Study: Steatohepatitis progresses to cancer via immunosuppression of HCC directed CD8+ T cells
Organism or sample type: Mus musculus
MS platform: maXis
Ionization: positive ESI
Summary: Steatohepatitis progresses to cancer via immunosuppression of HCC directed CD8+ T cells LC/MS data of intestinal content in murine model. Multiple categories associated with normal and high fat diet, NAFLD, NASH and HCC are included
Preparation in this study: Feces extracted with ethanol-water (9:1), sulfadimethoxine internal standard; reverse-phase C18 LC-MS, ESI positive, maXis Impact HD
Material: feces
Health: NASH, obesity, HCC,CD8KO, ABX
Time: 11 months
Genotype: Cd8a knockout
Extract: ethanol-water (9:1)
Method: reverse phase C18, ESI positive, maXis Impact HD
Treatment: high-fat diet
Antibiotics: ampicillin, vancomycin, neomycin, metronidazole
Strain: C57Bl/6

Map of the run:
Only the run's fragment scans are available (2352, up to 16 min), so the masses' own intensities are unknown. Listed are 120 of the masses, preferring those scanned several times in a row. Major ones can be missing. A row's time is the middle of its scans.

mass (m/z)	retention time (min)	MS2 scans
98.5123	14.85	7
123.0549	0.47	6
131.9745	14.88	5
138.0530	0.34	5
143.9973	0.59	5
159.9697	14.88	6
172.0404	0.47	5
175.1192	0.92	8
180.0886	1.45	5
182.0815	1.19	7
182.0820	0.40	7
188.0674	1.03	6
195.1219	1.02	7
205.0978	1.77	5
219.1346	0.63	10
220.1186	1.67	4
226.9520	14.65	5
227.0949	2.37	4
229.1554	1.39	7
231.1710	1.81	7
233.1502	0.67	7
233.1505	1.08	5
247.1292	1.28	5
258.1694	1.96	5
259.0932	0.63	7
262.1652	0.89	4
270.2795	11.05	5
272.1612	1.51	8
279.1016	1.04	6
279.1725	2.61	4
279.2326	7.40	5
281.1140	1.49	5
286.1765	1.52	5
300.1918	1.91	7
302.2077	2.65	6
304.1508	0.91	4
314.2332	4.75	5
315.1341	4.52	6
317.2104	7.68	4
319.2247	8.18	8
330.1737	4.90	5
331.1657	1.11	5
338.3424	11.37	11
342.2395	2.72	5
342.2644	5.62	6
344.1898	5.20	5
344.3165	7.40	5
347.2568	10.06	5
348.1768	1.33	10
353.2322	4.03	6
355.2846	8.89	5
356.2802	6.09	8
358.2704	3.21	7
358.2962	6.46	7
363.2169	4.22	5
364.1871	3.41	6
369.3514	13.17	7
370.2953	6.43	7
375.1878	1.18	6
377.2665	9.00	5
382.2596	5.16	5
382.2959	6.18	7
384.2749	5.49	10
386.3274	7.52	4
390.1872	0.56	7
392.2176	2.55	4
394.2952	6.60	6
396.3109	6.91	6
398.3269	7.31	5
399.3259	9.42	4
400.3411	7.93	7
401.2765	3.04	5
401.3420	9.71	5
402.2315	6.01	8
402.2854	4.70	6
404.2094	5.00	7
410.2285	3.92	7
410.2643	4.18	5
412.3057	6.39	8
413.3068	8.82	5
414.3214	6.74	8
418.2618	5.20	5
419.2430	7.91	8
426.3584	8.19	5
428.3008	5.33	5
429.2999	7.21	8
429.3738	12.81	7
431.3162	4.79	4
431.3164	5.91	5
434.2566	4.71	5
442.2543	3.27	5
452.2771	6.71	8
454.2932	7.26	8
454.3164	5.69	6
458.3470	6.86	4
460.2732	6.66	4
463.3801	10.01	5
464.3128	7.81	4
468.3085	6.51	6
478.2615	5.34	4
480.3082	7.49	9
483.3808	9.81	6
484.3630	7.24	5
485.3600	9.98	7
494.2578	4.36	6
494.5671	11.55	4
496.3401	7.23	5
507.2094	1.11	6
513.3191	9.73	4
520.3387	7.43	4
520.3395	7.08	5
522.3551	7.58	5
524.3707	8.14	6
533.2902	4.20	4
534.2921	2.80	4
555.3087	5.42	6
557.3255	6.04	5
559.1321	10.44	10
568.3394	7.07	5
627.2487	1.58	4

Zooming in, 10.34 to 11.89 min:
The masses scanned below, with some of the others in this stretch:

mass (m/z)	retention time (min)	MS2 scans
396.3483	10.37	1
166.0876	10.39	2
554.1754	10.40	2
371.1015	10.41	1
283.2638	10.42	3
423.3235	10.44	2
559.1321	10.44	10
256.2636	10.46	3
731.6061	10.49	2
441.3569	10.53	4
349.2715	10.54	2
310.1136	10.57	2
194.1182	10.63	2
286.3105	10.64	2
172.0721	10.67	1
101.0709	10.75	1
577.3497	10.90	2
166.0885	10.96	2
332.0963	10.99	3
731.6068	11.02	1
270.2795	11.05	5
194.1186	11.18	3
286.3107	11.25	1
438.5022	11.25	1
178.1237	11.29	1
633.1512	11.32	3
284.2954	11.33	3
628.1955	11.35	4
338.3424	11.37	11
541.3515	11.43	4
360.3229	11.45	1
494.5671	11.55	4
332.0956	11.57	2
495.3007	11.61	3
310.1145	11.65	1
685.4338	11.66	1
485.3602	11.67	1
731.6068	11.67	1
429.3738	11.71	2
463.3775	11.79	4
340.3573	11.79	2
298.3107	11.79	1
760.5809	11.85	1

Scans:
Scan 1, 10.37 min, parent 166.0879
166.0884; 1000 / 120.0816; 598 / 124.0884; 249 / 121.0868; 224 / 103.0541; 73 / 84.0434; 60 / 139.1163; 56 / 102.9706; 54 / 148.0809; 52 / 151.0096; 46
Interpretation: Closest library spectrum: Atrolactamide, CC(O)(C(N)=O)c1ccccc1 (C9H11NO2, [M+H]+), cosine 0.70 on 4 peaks; too weak to name it. Candidate ion formulas, none certain: C9H12NO2+ 0.82. If right, neutral C9H11NO2, [M+H]+. If C9H12NO2+: assigned ions: 120.0816 C8H10N+, 103.0541 C8H7+, 84.0434 C4H6NO+. Mass differences fit CH2O2 to 120.0816.

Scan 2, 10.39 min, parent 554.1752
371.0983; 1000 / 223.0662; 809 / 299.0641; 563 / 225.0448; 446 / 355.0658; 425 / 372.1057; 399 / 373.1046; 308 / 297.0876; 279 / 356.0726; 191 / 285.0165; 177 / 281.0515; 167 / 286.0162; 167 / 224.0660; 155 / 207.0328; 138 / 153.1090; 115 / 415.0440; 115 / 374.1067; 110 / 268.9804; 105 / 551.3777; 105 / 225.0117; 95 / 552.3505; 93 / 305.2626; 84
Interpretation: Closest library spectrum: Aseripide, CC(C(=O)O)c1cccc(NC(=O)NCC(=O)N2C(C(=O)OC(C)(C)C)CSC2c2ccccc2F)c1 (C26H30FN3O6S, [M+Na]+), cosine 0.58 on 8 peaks; too weak to name it.

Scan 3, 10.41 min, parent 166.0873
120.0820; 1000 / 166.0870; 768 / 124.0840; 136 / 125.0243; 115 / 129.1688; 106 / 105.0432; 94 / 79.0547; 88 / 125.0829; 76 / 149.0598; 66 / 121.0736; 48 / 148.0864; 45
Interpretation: C9H12NO2+; most likely C9H11NO2 as [M+H]+. No structure assigned. (p = 0.99).
Peak assignments: 79.0547 = C6H7+; 120.0820 = C8H10N+; 149.0598 = C9H9O2+; 166.0870 = precursor
Chance of each structure for C9H11NO2 [M+H]+: 0.34 Phenylalanine, NC(Cc1ccccc1)C(=O)O; 0.66 something else

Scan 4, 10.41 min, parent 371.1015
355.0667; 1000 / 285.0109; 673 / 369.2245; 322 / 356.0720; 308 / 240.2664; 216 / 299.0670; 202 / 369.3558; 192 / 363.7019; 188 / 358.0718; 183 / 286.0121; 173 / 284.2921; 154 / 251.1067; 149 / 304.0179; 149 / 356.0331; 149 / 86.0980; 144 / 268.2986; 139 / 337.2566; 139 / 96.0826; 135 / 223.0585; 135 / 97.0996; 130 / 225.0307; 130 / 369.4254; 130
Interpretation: Small ions: 97.0996 C7H13+, 86.0980 C5H12N+.

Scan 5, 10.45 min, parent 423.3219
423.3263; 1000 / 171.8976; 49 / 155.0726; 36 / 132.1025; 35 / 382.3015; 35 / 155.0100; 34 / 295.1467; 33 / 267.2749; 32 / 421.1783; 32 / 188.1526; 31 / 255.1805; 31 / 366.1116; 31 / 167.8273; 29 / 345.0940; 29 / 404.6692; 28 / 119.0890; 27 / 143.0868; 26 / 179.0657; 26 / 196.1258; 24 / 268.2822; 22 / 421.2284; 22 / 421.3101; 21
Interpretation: Ion formula C27H44NaO2+; adduct and structure open. This ion alone may not settle the call.

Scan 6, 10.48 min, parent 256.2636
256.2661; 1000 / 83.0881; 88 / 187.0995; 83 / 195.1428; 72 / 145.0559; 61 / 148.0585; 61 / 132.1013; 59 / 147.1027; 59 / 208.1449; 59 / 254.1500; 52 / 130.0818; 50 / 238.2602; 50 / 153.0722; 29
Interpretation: Best ion formula, uncertain: C16H34NO+. This scan alone may not settle the call.

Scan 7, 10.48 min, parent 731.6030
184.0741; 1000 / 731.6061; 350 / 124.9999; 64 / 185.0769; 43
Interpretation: SM 36:1;O2, C41H83N2O6P, [M+H]+; sphingomyelin by its class-specific fragments.
Peak assignments: 124.9999 = C2H6O4P+; 731.6061 = precursor

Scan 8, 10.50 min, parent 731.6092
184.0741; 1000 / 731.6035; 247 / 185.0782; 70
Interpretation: sphingomyelin; SM 36:1;O2; C41H83N2O6P; [M+H]+.

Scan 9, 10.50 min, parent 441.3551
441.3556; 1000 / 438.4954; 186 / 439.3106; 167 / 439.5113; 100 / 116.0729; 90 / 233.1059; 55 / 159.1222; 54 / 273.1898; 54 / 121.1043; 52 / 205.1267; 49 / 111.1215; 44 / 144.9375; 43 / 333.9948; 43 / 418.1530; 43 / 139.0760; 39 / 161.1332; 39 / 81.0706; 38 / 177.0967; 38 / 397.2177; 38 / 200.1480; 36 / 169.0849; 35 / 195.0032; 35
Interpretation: Small ions: 81.0706 C6H9+.

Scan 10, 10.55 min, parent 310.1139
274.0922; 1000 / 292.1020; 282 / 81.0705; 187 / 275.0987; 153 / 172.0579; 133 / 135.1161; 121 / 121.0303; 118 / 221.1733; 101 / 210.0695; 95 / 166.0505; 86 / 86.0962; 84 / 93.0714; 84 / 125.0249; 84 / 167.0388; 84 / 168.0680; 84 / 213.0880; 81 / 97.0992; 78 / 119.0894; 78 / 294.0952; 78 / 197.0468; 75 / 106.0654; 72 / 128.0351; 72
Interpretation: Ion formula C11H20NO9+; adduct and structure open. (p = 0.98).
Peak assignments: 81.0705 = C6H9+; 86.0962 = C5H12N+; 93.0714 = C7H9+; 106.0654 = C7H8N+; 125.0249 = C6H5O3+; 128.0351 = C5H6NO3+; 135.1161 = C10H15+; 166.0505 = C8H8NO3+; 274.0922 = C11H16NO7+; 292.1020 = C11H18NO8+
Chance of each structure for C11H19NO9 [M+H]+: 0.25 N-acetylneuraminate, CC(=O)NC1C(O)CC(O)(C(=O)O)OC1C(O)C(O)CO; 0.19 Aceneuramic acid, CC(=O)NC(C(O)CC(=O)C(=O)O)C(O)C(O)C(O)CO; 0.16 CC(=O)NC(C(O)C(O)CO)C1OC(O)(C(=O)O)CC1O; 0.40 something else

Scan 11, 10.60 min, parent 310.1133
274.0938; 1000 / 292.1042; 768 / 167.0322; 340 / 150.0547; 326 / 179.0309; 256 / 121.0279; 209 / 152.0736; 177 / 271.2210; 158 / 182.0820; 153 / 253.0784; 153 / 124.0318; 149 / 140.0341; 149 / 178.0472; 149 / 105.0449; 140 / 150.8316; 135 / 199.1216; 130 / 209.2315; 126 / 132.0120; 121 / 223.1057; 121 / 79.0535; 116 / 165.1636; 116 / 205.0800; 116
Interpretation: Likely N-acetylneuraminate, CC(=O)NC1C(O)CC(O)(C(=O)O)OC1C(O)C(O)CO or a close isomer (C11H19NO9, [M+H]+). (p = 0.80).
Peak assignments: 79.0535 = C6H7+; 121.0279 = C7H5O2+; 140.0341 = C6H6NO3+; 150.0547 = C8H8NO2+; 167.0322 = C8H7O4+; 182.0820 = C9H12NO3+; 274.0938 = C11H16NO7+; 292.1042 = C11H18NO8+
Chance of each structure for C11H19NO9 [M+H]+: 0.44 N-acetylneuraminate, CC(=O)NC1C(O)CC(O)(C(=O)O)OC1C(O)C(O)CO; 0.14 CC(=O)NC1C(O)CC2(OC1C(O)C(O)CO)OC2(O)O; 0.13 Aceneuramic acid, CC(=O)NC(C(O)CC(=O)C(=O)O)C(O)C(O)C(O)CO; 0.06 CC(=O)NC(C(O)C(O)CO)C1OC(O)(C(=O)O)CC1O; 0.23 something else

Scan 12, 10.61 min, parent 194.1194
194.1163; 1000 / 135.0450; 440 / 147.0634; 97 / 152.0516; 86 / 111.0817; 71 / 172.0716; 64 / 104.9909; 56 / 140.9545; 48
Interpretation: Ion formula C11H16NO2+; adduct and structure open. This scan alone may not settle the call. (p = 0.97).
Peak assignments: 111.0817 = C7H11O+; 135.0450 = C8H7O2+; 194.1163 = precursor

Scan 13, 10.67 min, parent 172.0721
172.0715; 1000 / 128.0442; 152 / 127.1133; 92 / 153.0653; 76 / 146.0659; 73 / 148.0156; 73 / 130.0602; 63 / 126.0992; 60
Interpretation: [M+H]+ of C6H9N3O3; best candidate, uncertain: Metronidazole, Cc1ncc([N+](=O)[O-])n1CCO.

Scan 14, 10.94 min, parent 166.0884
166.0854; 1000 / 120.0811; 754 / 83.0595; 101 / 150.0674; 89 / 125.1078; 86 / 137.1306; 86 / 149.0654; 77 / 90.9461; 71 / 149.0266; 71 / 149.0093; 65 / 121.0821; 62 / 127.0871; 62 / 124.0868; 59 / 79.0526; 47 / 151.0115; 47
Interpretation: Small ions: 120.0811 C8H10N+.

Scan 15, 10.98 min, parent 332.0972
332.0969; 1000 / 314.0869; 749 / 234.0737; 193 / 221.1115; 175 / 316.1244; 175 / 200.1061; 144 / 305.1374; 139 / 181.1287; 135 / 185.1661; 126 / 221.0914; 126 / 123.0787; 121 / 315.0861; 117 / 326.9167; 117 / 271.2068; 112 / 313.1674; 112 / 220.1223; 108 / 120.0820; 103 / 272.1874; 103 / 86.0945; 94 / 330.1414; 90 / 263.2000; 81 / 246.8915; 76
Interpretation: Ion formula C11H19NNaO9+; adduct and structure open. This scan alone may not settle the call.

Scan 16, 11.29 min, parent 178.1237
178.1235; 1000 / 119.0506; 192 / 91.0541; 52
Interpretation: Ion formula C11H16NO+; adduct and structure open. (p = 1.00).
Peak assignments: 91.0541 = C7H7+; 119.0506 = C8H7O+; 178.1235 = precursor
Chance of each structure for C11H16NO [M]+: 0.28 trimethyl(phenacyl)azanium, C[N+](C)(C)CC(=O)c1ccccc1; 0.18 (2-formylphenyl)methyl-trimethylazanium, C[N+](C)(C)Cc1ccccc1C=O; 0.13 [(E)-2-(4-hydroxyphenyl)ethenyl]-trimethylazanium, C[N+](C)(C)C=Cc1ccc(O)cc1; 0.05 trimethyl-(4-methylbenzoyl)azanium, Cc1ccc(C(=O)[N+](C)(C)C)cc1; 0.36 something else

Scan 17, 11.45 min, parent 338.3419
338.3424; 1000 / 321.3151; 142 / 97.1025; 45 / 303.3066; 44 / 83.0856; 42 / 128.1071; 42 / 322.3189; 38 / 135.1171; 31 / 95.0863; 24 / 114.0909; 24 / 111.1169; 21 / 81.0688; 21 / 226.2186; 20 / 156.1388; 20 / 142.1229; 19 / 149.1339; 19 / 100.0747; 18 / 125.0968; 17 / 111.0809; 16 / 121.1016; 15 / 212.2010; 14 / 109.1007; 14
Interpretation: C22H43NO, seen as [M+H]+: FA 22:1 amide. The chain is known only by its carbons and double bonds. Belongs to fatty acid amide.
Peak assignments: 81.0688 = C6H9+; 83.0856 = C6H11+; 95.0863 = C7H11+; 97.1025 = C7H13+; 100.0747 = C5H10NO+; 109.1007 = C8H13+; 111.0809 = C7H11O+; 111.1169 = C8H15+; 114.0909 = C6H12NO+; 121.1016 = C9H13+; 125.0968 = C8H13O+; 128.1071 = C7H14NO+; 135.1171 = C10H15+; 142.1229 = C8H16NO+; 149.1339 = C11H17+; 156.1388 = C9H18NO+; 212.2010 = C13H26NO+; 226.2186 = C14H28NO+; 303.3066 = C22H39+; 321.3151 = C22H41O+; 338.3424 = precursor

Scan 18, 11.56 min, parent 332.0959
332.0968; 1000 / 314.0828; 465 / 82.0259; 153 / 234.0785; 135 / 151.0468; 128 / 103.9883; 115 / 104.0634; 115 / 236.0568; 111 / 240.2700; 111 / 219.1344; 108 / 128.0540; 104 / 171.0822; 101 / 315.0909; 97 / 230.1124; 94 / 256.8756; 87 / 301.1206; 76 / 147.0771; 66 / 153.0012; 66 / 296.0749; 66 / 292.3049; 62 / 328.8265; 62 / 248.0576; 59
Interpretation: C11H19NNaO9+; most likely C11H19NO9 as [M+Na]+. No structure assigned. This scan alone may not settle the call. (p = 0.71).
Peak assignments: 82.0259 = C2H5NNaO+; 147.0771 = C8H12NaO+; 236.0568 = C11H10NO5+; 314.0828 = C11H17NNaO8+; 332.0968 = precursor
Chance of each structure for C11H19NO9 [M+Na]+: 0.23 N-acetylneuraminate, CC(=O)NC1C(O)CC(O)(C(=O)O)OC1C(O)C(O)CO; 0.77 something else

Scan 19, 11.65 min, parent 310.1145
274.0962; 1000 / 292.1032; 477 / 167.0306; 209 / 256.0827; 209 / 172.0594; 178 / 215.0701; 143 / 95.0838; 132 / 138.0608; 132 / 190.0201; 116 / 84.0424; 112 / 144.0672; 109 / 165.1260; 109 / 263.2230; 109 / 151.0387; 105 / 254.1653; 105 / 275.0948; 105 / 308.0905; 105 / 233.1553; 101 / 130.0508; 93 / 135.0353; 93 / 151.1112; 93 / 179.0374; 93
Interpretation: C11H20NO9+; most likely C11H19NO9 as [M+H]+. No structure assigned.

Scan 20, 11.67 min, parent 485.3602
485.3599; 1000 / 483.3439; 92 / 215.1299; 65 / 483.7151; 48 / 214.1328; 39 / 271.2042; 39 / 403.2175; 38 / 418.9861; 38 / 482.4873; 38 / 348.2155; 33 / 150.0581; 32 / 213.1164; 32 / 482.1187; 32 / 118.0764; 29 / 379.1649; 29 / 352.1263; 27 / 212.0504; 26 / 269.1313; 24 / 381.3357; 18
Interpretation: Best ion formula, uncertain: C31H49O4+. May be an in-source fragment.

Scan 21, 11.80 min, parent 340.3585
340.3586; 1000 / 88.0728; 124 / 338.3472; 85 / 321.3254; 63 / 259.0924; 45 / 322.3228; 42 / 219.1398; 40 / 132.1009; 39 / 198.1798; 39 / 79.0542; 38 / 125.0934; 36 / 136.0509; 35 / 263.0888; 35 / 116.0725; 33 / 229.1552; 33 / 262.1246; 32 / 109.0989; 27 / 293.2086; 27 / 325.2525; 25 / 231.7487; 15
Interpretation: Best ion formula, uncertain: C22H46NO+. This scan alone may not settle the call.

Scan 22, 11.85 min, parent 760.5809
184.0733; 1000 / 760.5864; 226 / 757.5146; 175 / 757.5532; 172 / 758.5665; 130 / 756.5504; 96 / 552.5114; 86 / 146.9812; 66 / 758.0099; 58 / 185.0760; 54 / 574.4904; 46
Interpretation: Likely the lipid PC 34:1 (C42H82NO8P, [M+H]+). (p = 0.75).
Peak assignments: 184.0733 = C5H15NO4P+; 574.4904 = C33H69NO4P+; 760.5864 = precursor

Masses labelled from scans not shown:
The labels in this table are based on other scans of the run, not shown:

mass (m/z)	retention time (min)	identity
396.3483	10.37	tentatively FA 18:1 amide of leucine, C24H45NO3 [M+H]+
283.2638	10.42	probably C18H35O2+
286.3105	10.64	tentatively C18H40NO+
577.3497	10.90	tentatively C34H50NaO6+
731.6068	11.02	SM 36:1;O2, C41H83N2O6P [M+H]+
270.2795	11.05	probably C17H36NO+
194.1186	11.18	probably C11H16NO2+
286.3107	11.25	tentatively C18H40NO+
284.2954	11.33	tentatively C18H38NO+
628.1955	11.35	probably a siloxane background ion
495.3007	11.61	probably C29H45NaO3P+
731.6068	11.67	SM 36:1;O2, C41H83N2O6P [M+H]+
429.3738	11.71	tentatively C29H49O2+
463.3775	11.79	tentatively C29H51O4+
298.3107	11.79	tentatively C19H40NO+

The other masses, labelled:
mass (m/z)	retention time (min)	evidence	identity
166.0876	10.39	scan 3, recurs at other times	probably C9H11NO2 [M+H]+ (perhaps background, or a peak's tail)
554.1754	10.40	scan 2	unknown
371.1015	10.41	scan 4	unknown
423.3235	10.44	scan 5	probably C27H44NaO2+
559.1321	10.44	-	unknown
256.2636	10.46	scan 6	tentatively C16H34NO+
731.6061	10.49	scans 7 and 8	SM 36:1;O2, C41H83N2O6P [M+H]+
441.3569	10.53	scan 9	unknown
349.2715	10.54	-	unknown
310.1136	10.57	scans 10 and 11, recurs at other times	likely N-acetylneuraminate or an isomer, C11H19NO9 [M+H]+ (perhaps background, or a peak's tail)
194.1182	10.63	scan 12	probably C11H16NO2+
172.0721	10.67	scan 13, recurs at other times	tentatively Metronidazole, C6H9N3O3 [M+H]+ (perhaps background, or a peak's tail)
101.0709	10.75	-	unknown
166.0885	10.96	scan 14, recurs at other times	unknown (perhaps background, or a peak's tail)
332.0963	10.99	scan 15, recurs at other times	probably C11H19NNaO9+ (perhaps background, or a peak's tail)
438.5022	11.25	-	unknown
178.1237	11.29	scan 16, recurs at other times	C11H16NO+ (perhaps background, or a peak's tail)
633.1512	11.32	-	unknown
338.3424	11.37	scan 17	putatively FA 22:1 amide, C22H43NO [M+H]+, usually a lab contaminant
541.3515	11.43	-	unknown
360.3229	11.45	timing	probably [M+Na]+ of the molecule that gives 338.3424 (putatively FA 22:1 amide), usually a lab contaminant
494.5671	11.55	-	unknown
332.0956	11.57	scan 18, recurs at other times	probably C11H19NO9 [M+Na]+ (perhaps background, or a peak's tail)
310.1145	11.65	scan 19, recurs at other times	probably C11H19NO9 [M+H]+ (perhaps background, or a peak's tail)
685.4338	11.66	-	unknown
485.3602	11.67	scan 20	tentatively C31H49O4+
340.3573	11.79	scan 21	tentatively C22H46NO+
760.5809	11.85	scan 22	likely PC 34:1, C42H82NO8P [M+H]+

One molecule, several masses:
- At 11.37 min, 2 masses probably come from one molecule, putatively FA 22:1 amide (C22H43NO), usually a lab contaminant: 338.3424 [M+H]+ and 360.3229 [M+Na]+.